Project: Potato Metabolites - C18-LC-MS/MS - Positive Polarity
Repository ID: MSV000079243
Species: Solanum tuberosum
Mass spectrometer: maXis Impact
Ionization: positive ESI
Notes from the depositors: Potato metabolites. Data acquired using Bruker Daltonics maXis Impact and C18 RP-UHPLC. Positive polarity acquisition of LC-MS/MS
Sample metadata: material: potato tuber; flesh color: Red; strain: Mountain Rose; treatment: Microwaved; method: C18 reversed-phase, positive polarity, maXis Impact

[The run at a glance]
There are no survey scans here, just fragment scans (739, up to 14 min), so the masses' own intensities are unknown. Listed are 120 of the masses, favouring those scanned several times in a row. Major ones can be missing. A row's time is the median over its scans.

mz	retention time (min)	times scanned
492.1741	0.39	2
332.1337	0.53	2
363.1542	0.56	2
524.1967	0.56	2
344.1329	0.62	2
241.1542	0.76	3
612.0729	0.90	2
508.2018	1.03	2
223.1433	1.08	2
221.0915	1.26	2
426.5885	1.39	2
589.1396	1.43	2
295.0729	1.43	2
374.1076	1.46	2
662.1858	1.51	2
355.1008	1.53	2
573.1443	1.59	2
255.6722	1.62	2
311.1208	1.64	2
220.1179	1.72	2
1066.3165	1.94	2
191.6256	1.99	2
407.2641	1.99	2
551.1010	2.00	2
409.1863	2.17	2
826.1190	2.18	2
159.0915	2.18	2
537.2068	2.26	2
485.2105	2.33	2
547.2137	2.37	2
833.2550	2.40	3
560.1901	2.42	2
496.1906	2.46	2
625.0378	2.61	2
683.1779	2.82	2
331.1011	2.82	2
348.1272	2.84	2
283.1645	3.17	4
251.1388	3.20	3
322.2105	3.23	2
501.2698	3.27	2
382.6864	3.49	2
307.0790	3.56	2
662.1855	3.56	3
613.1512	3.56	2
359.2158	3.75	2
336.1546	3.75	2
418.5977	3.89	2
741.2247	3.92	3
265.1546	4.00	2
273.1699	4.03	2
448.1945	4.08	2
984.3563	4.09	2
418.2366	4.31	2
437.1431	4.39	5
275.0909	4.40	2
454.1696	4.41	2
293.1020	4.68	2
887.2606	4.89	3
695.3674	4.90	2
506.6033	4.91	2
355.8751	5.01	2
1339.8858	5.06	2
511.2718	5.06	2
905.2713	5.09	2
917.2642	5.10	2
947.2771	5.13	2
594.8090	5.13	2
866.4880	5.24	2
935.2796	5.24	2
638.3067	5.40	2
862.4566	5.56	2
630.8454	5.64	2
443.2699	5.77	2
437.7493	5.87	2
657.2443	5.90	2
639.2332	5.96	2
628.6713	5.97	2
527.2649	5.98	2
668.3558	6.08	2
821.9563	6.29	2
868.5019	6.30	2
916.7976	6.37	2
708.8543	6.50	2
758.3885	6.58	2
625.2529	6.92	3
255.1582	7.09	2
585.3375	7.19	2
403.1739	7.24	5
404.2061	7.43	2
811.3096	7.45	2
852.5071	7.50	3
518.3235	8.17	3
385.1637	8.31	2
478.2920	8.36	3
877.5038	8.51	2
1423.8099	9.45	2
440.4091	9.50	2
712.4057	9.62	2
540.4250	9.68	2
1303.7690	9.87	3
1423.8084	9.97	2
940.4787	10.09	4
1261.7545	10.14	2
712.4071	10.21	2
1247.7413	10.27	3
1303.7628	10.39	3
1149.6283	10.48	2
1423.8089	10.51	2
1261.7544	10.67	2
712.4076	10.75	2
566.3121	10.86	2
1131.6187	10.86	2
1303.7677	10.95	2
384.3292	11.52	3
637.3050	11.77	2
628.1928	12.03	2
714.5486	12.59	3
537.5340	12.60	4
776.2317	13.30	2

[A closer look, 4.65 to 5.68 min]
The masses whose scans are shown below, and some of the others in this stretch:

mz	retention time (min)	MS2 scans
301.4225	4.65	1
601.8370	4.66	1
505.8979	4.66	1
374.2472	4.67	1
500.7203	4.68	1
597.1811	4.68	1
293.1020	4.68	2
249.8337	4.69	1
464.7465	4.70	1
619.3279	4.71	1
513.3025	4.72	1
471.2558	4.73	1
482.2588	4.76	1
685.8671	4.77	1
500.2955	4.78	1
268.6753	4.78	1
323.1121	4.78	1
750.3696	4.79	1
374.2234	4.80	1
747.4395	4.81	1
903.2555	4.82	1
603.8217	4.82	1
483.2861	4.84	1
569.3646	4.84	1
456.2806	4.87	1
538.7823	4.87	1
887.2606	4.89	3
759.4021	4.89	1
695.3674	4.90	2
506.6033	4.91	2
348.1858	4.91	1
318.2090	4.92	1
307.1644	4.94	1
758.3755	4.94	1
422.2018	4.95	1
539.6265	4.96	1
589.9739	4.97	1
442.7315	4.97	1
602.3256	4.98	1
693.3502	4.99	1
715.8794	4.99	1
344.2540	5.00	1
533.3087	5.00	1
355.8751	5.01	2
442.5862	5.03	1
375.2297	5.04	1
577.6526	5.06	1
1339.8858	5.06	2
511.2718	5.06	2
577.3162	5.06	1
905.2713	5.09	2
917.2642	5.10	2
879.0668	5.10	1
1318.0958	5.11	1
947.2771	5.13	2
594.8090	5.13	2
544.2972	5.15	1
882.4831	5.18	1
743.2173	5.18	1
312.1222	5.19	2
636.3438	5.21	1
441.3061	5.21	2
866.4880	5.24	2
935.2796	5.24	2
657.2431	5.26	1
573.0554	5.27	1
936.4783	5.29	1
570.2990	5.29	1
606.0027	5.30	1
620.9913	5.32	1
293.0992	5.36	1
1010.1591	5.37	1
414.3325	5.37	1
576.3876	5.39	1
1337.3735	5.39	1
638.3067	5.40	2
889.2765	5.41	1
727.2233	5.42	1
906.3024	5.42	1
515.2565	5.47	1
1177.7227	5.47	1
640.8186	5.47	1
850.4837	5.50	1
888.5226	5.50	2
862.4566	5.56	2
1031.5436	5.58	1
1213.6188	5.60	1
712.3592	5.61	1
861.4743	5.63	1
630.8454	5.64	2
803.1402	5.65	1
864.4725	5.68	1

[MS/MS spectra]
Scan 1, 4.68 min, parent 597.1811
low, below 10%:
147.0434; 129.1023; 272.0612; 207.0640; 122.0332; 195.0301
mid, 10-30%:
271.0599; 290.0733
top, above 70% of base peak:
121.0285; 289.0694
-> Likely formula C27H32O15 ([M+H]+, ion C27H33O15+). Estimated probability 0.94.
Annotated peaks:
121.0285 = C7H5O2+
147.0434 = C9H7O2+
207.0640 = C11H11O4+
271.0599 = C15H11O5+
289.0694 = C15H13O6+

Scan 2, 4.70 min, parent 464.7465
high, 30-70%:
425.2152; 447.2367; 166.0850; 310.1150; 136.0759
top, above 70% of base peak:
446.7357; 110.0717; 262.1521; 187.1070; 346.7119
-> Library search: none. No formula scored well. Mass differences fit H2O to 446.7357.

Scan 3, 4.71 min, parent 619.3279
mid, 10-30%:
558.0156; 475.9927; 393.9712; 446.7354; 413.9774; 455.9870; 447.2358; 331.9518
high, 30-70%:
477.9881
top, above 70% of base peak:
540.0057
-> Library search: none. No formula scored well.

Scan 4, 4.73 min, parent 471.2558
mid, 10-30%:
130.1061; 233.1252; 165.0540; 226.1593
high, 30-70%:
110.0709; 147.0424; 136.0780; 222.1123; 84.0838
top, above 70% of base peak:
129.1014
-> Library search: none. No formula scored well.

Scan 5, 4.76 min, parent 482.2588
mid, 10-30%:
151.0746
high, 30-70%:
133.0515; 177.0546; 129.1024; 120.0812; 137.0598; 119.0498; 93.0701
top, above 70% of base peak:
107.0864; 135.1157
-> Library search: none. No formula scored well. Fragments with one fitting formula: 120.0812 C8H10N+, 107.0864 C8H11+, 93.0701 C7H9+. Often a marker: 120.0812 (phenylalanine immonium); isomers are possible.

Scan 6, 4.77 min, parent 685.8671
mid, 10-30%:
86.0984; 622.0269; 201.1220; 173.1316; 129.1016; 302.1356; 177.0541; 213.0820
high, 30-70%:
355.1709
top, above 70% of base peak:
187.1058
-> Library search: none. No formula scored well.

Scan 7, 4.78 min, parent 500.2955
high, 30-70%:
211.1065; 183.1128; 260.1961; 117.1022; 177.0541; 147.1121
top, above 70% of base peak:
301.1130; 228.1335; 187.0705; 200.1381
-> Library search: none. No formula scored well. Fragments with one fitting formula: 147.1121 C6H15N2O2+, 117.1022 C5H13N2O+.

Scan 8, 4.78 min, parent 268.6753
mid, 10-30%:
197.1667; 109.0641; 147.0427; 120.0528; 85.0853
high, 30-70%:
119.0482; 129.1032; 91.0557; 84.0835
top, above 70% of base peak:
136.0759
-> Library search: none. No formula scored well.

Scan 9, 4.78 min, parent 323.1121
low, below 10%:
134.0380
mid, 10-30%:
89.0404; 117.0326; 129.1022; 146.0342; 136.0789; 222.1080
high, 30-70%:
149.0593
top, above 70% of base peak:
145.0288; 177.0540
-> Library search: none. No formula scored well. Mass differences fit C6H10O4 to 177.0540.

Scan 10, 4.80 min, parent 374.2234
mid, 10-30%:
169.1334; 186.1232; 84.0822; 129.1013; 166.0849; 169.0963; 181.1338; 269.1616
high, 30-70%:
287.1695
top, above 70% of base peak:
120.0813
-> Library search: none. No formula scored well. Fragments with one fitting formula: 120.0813 C8H10N+. Often a marker: 120.0813 (phenylalanine immonium); isomers are possible.

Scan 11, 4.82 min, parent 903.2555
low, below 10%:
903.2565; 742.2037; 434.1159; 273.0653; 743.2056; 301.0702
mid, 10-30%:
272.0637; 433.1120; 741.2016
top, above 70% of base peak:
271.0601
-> Likely formula C42H47O22 ([M]+, ion C42H47O22+). Estimated probability 0.92.
Ranked candidates:
O=C(C=Cc1ccc(O)cc1)OCC1OC(Oc2cc3c(OC4OC(CO)C(O)C(O)C4O)cc(=O)cc-3oc2-c2ccc(O)cc2)C(OC2OC(CO)C(O)C(O)C2O)C(O)C1O as [M+H]+: 5%
O=C(C=Cc1ccc(O)cc1)OCC1OC(OC2C(Oc3cc4c(OC5OC(CO)C(O)C(O)C5O)cc(O)cc4[o+]c3-c3ccc(O)cc3)OC(CO)C(O)C2O)C(O)C(O)C1O as [M]+: 5%
other: 90%
Annotated peaks:
271.0601 = C15H11O5+
433.1120 = C21H21O10+
741.2016 = C36H37O17+
903.2565 = precursor

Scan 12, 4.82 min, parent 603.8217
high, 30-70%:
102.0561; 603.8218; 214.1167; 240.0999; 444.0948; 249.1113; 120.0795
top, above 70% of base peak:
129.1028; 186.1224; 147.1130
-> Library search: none. No formula scored well.

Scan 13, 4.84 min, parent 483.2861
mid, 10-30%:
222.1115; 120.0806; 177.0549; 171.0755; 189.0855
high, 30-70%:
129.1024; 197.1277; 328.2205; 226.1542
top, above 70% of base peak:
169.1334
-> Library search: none. No formula scored well. Fragments with one fitting formula: 120.0806 C8H10N+. Often a marker: 120.0806 (phenylalanine immonium); isomers are possible.

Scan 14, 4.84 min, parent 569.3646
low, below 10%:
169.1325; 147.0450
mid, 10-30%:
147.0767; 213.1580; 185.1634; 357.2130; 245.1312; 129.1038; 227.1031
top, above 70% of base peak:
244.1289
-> Likely formula C27H48N6O7 ([M+H]+, ion C27H49N6O7+). Estimated probability 0.95. Likely class: Polypeptides.
Annotated peaks:
147.0450 = C9H7O2+
147.0767 = C5H11N2O3+
169.1325 = C9H17N2O+
244.1289 = C10H18N3O4+
357.2130 = C16H29N4O5+

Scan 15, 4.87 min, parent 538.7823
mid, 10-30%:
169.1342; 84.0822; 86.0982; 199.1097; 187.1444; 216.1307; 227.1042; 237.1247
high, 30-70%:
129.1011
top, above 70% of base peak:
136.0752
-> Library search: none. No formula scored well. Fragments with one fitting formula: 169.1342 C9H17N2O+.

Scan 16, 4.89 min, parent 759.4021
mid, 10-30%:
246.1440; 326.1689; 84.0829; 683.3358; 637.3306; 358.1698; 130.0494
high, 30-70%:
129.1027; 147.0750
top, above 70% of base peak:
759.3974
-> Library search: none. No formula scored well. Fragments with one fitting formula: 147.0750 C5H11N2O3+, 130.0494 C5H8NO3+.

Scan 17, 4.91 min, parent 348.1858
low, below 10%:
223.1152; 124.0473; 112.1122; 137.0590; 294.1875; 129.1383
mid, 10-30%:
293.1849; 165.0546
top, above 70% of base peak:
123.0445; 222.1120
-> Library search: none. No formula scored well. Fragments with one fitting formula: 123.0445 C7H7O2+, 112.1122 C7H14N+.

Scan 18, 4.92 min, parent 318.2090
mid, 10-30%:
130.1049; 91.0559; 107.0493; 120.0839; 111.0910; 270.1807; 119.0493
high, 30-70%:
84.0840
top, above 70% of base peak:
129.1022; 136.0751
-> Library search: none. No formula scored well. Fragments with one fitting formula: 111.0910 C6H11N2+.

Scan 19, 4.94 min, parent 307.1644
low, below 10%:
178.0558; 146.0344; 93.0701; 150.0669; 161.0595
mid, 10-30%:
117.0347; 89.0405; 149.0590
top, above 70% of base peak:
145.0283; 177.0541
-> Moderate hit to N-(4-acetamidobutyl)-3-(4-hydroxy-3-methoxyphenyl)prop-2-enamide, COc1cc(C=CC(=O)NCCCCNC(C)=O)ccc1O; C16H22N2O4 as [M+H]+. The formula is firmer than the structure. (Cinnamic acids and derivatives).
Annotated peaks:
145.0283 = C9H5O2+
149.0590 = C9H9O2+
177.0541 = C10H9O3+

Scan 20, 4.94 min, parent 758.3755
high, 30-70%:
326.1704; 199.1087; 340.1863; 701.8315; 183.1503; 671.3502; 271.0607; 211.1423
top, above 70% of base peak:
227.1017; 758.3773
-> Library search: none. No formula scored well.

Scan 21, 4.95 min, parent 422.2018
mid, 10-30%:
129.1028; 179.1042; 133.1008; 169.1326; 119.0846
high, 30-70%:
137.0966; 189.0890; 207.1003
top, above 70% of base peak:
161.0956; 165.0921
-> Likely formula C18H28O10 ([M+NH4]+, ion C18H32NO10+). Estimated probability 0.80.
Ranked candidates for C18H28O10 [M+NH4]+:
CC(=CC=CCC(C)C(CC(=O)O)OC1OC(CO)C(O)C(O)C1O)C(=O)O: 22%
CC(=CC=CCC(C)C(O)CC(=O)O)C(=O)OC1OC(CO)C(O)C(O)C1O: 20%
other: 58%
Annotated peaks:
119.0846 = C9H11+
133.1008 = C10H13+
137.0966 = C9H13O+
161.0956 = C11H13O+
207.1003 = C12H15O3+

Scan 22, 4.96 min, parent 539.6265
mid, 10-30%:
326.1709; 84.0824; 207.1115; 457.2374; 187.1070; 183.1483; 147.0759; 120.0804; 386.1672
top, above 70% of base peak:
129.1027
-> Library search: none. No formula scored well. Fragments with one fitting formula: 147.0759 C5H11N2O3+, 120.0804 C8H10N+. Often a marker: 120.0804 (phenylalanine immonium); isomers are possible.

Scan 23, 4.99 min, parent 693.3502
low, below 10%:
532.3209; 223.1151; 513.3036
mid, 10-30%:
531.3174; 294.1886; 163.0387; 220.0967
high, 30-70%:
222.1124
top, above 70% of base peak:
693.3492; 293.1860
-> Likely O=C(C=Cc1ccc(O)c(O)c1)NCCCN(CCCCNCCCNC(=O)CCc1ccc(O)c(O)c1)C(=O)CCc1ccc(O)c(O)c1 (C37H48N4O9, [M+H]+). Estimated probability 0.74. Likely class: Phenols.
Ranked candidates for C37H48N4O9 [M+H]+:
O=C(C=Cc1ccc(O)c(O)c1)NCCCN(CCCCNCCCNC(=O)CCc1ccc(O)c(O)c1)C(=O)CCc1ccc(O)c(O)c1: 74%
other: 26%
Annotated peaks:
163.0387 = C9H7O3+ caffeoyl acylium
220.0967 = C12H14NO3+
222.1124 = C12H16NO3+
293.1860 = C16H25N2O3+
693.3492 = precursor

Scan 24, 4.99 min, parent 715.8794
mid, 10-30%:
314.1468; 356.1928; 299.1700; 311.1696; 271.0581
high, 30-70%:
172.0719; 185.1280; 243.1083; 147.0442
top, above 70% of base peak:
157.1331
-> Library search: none. No formula scored well.

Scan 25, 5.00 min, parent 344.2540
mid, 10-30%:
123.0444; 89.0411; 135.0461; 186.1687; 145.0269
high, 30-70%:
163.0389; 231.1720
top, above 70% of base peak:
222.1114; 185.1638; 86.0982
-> Likely formula C17H33N3O4 ([M+H]+, ion C17H34N3O4+). Some main peaks are unassigned, so the spectrum may be mixed.

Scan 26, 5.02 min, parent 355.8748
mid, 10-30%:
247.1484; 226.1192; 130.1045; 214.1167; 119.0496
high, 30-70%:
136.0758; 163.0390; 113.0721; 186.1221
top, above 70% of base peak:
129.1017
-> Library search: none. No formula scored well.

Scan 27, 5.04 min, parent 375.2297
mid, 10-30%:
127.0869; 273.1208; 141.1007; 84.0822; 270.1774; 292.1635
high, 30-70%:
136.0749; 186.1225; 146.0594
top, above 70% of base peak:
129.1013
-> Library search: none. No formula scored well.

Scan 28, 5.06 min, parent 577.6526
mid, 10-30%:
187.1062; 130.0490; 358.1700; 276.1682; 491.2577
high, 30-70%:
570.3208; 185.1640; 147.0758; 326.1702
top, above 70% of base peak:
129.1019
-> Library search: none. No formula scored well. Fragments with one fitting formula: 147.0758 C5H11N2O3+.

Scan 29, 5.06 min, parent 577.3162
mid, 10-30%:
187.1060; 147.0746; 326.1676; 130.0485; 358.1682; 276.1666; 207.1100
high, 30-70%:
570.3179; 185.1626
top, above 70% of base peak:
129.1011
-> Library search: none. No formula scored well.

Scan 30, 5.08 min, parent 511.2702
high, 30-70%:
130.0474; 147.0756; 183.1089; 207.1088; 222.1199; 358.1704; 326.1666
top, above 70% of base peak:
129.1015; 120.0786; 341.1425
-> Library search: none. No formula scored well. Fragments with one fitting formula: 147.0756 C5H11N2O3+.

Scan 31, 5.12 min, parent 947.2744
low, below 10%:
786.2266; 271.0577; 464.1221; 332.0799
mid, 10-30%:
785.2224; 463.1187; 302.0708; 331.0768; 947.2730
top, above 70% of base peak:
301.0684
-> [M]+ of C44H51O23; a weak lead is COc1cc(C=CC(=O)OC2C(C)OC(OCC3OC(Oc4cc5c(OC6OC(CO)C(O)C(O)C6O)cc(O)cc5[o+]c4-c4ccc(O)c(OC)c4)C(O)C(O)C3O)C(O)C2O)ccc1O or something close to it. Estimated probability 0.53.
Ranked candidates for C44H51O23 [M]+:
COc1cc(C=CC(=O)OC2C(C)OC(OCC3OC(Oc4cc5c(OC6OC(CO)C(O)C(O)C6O)cc(O)cc5[o+]c4-c4ccc(O)c(OC)c4)C(O)C(O)C3O)C(O)C2O)ccc1O: 16%
other: 84%
Annotated peaks:
301.0684 = C16H13O6+
463.1187 = C29H19O6+
785.2224 = C38H41O18+
947.2730 = precursor

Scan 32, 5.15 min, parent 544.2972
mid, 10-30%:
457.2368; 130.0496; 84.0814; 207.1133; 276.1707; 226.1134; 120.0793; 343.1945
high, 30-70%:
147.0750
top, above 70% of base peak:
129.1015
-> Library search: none. No formula scored well. Fragments with one fitting formula: 130.0496 C5H8NO3+, 84.0814 C5H10N+. Often a marker: 84.0814 (lysine or pipecolate immonium); isomers are possible.

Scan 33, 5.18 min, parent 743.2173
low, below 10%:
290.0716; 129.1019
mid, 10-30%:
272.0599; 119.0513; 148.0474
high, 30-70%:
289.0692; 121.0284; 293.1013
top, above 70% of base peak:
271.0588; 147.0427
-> Likely formula C36H38O17 ([M+H]+, ion C36H39O17+). Estimated probability 0.84.
Annotated peaks:
121.0284 = C7H5O2+
147.0427 = C9H7O2+
271.0588 = C15H11O5+
289.0692 = C15H13O6+
293.1013 = C15H17O6+

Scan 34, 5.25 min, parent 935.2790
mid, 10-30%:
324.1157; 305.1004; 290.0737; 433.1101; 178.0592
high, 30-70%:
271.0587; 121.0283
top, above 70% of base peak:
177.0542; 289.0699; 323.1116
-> Likely formula C43H50O23 ([M+H]+, ion C43H51O23+). Estimated probability 0.89.
Ranked candidates for C43H50O23 [M+H]+:
COc1cc(C=CC(=O)OC2C(C)OC(OCC3OC(OC4=C(c5ccc(O)c(O)c5)OC5=CC(O)C=C(OC6OC(CO)C(O)C(O)C6O)C5=C4)C(O)C(O)C3O)C(O)C2O)ccc1O (in silico): 16%
other: 84%
Annotated peaks:
121.0283 = C7H5O2+
177.0542 = C10H9O3+
271.0587 = C15H11O5+
289.0699 = C15H13O6+
305.1004 = C16H17O6+
323.1116 = C16H19O7+
433.1101 = C21H21O10+

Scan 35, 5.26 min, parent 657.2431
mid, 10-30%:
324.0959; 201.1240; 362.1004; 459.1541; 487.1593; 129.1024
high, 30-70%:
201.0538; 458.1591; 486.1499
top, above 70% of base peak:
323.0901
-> Ion formula probably C36H37N2O10+. Estimated probability 0.52.
Annotated peaks:
201.0538 = C12H9O3+
201.1240 = C9H17N2O3+
323.0901 = C19H15O5+
362.1004 = C21H16NO5+
458.1591 = C27H24NO6+
459.1541 = C26H23N2O6+
486.1499 = C25H26O10+•
487.1593 = C25H27O10+

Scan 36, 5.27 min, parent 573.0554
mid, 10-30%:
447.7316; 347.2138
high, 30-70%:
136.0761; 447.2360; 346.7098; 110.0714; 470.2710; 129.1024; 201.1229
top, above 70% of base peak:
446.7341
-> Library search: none. No formula scored well. Fragments with one fitting formula: 136.0761 C8H10NO+. Often a marker: 136.0761 (tyrosine immonium); isomers are possible.

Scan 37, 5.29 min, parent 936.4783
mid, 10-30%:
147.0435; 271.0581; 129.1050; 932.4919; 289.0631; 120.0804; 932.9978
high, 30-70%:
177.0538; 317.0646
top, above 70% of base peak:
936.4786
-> Ion formula probably C44H74NO20+. Estimated probability 0.55.
Annotated peaks:
120.0804 = C8H10N+
147.0435 = C9H7O2+
177.0538 = C10H9O3+
271.0581 = C15H11O5+
317.0646 = C16H13O7+
936.4786 = precursor

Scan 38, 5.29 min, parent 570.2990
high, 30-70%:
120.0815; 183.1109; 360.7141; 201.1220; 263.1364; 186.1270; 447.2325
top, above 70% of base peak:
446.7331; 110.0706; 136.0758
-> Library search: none. No formula scored well. Fragments with one fitting formula: 120.0815 C8H10N+, 110.0706 C5H8N3+. Often a marker: 120.0815 (phenylalanine immonium), 110.0706 (histidine immonium); isomers are possible.

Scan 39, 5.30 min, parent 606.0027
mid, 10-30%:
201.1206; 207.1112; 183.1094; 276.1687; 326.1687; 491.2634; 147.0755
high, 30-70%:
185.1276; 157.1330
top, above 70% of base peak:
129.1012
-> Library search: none. No formula scored well. Fragments with one fitting formula: 147.0755 C5H11N2O3+.

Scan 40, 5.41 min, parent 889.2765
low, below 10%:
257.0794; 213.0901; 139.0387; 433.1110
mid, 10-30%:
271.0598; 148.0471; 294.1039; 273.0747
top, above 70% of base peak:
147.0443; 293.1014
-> The ion is C42H49O21+. Another ion of the same compound would help confirm this. Estimated probability 0.94.
Annotated peaks:
139.0387 = C7H7O3+
147.0443 = C9H7O2+
213.0901 = C14H13O2+
257.0794 = C15H13O4+
271.0598 = C15H11O5+
273.0747 = C15H13O5+
293.1014 = C15H17O6+
433.1110 = C21H21O10+

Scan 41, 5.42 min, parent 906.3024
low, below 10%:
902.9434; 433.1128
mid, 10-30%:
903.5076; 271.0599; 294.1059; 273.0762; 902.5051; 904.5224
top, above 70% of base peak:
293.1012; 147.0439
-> Likely formula C42H48O21 ([M+NH4]+, ion C42H52NO21+). Estimated probability 0.94.
Ranked candidates for C42H48O21 [M+NH4]+:
CC1OC(OCC2OC(OC3=Cc4c(cc(O)cc4OC4OC(CO)C(O)C(O)C4O)OC3c3ccc(O)cc3)C(O)C(O)C2O)C(O)C(O)C1OC(=O)C=Cc1ccc(O)cc1: 10%
other: 90%
Annotated peaks:
147.0439 = C9H7O2+
271.0599 = C15H11O5+
273.0762 = C15H13O5+
293.1012 = C15H17O6+
433.1128 = C21H21O10+

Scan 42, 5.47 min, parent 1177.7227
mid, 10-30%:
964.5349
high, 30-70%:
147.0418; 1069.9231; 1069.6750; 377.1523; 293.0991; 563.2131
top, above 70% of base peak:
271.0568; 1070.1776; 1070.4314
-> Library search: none. No formula scored well.

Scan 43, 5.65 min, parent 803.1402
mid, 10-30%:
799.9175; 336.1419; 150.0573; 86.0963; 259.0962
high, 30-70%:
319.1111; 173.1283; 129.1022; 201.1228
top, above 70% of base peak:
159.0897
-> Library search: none. No formula scored well. Fragments with one fitting formula: 86.0963 C5H12N+. Often a marker: 86.0963 (leucine or isoleucine immonium); isomers are possible.

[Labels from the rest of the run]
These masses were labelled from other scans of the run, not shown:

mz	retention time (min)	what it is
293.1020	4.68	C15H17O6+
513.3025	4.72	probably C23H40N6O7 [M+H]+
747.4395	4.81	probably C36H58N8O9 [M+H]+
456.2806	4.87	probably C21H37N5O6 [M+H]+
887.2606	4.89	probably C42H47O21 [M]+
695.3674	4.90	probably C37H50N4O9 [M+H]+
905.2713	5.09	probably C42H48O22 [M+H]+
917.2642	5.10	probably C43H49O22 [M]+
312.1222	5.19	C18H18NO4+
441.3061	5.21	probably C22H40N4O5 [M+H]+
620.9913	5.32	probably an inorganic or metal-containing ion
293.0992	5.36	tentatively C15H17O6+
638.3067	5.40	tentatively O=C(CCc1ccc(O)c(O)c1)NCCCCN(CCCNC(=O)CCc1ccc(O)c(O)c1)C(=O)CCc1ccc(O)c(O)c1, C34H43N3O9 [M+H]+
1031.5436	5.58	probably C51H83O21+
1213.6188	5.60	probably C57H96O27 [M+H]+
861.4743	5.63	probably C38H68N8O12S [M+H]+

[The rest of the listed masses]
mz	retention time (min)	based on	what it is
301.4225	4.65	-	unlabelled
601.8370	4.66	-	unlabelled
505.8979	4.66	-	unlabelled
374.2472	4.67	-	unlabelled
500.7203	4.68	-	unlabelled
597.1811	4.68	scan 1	probably C27H32O15 [M+H]+
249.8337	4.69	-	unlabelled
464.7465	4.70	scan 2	unlabelled
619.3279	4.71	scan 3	unlabelled
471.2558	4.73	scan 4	unlabelled
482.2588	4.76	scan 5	unlabelled
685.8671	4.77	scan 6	unlabelled
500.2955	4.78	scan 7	unlabelled
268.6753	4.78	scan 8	unlabelled
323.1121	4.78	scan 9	unlabelled
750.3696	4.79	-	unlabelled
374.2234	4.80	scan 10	unlabelled
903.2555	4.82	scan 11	probably C42H47O22 [M]+
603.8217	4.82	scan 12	unlabelled
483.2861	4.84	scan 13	unlabelled
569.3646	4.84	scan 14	probably C27H48N6O7 [M+H]+
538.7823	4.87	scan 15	unlabelled
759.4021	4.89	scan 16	unlabelled
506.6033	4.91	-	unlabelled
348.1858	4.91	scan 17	unlabelled
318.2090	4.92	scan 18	unlabelled
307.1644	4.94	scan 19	tentatively N-(4-acetamidobutyl)-3-(4-hydroxy-3-methoxyphenyl)prop-2-enamide or an isomer, C16H22N2O4 [M+H]+
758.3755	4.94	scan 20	unlabelled
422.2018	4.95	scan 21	probably C18H28O10 [M+NH4]+
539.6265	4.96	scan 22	unlabelled
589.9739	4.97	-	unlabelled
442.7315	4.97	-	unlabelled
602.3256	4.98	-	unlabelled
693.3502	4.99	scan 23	likely O=C(C=Cc1ccc(O)c(O)c1)NCCCN(CCCCNCCCNC(=O)CCc1ccc(O)c(O)c1)C(=O)CCc1ccc(O)c(O)c1, C37H48N4O9 [M+H]+
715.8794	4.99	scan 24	unlabelled
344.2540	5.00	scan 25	probably C17H33N3O4 [M+H]+ (the spectrum may be mixed)
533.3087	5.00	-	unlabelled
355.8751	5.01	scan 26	unlabelled
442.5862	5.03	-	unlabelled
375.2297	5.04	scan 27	unlabelled
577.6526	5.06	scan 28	unlabelled
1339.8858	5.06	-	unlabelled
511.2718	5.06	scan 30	unlabelled
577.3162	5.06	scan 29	unlabelled
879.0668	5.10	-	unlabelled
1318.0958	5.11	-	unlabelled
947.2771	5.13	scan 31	tentatively COc1cc(C=CC(=O)OC2C(C)OC(OCC3OC(Oc4cc5c(OC6OC(CO)C(O)C(O)C6O)cc(O)cc5[o+]c4-c4ccc(O)c(OC)c4)C(O)C(O)C3O)C(O)C2O)ccc1O or an isomer, C44H51O23 [M]+
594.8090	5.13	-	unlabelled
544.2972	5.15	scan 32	unlabelled
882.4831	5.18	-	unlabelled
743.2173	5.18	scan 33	probably C36H38O17 [M+H]+
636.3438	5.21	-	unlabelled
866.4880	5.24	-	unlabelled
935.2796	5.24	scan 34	probably C43H50O23 [M+H]+
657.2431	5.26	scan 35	tentatively C36H37N2O10+
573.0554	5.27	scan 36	unlabelled
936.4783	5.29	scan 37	tentatively C44H74NO20+
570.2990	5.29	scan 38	unlabelled
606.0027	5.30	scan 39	unlabelled
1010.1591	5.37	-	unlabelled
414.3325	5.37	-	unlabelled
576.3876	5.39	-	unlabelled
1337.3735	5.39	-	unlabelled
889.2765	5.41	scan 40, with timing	probably [M+H]+ of the molecule that gives 906.3024 (C42H48O21)
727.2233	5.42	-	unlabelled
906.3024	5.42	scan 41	probably C42H48O21 [M+NH4]+
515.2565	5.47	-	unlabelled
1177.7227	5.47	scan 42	unlabelled
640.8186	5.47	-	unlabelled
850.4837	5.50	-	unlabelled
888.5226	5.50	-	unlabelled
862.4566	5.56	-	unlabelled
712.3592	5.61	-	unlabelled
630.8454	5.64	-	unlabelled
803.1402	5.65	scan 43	unlabelled
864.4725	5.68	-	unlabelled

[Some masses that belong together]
- At 5.42 min, 2 masses probably come from one molecule, C42H48O21: 906.3024 [M+NH4]+ and 889.2765 [M+H]+.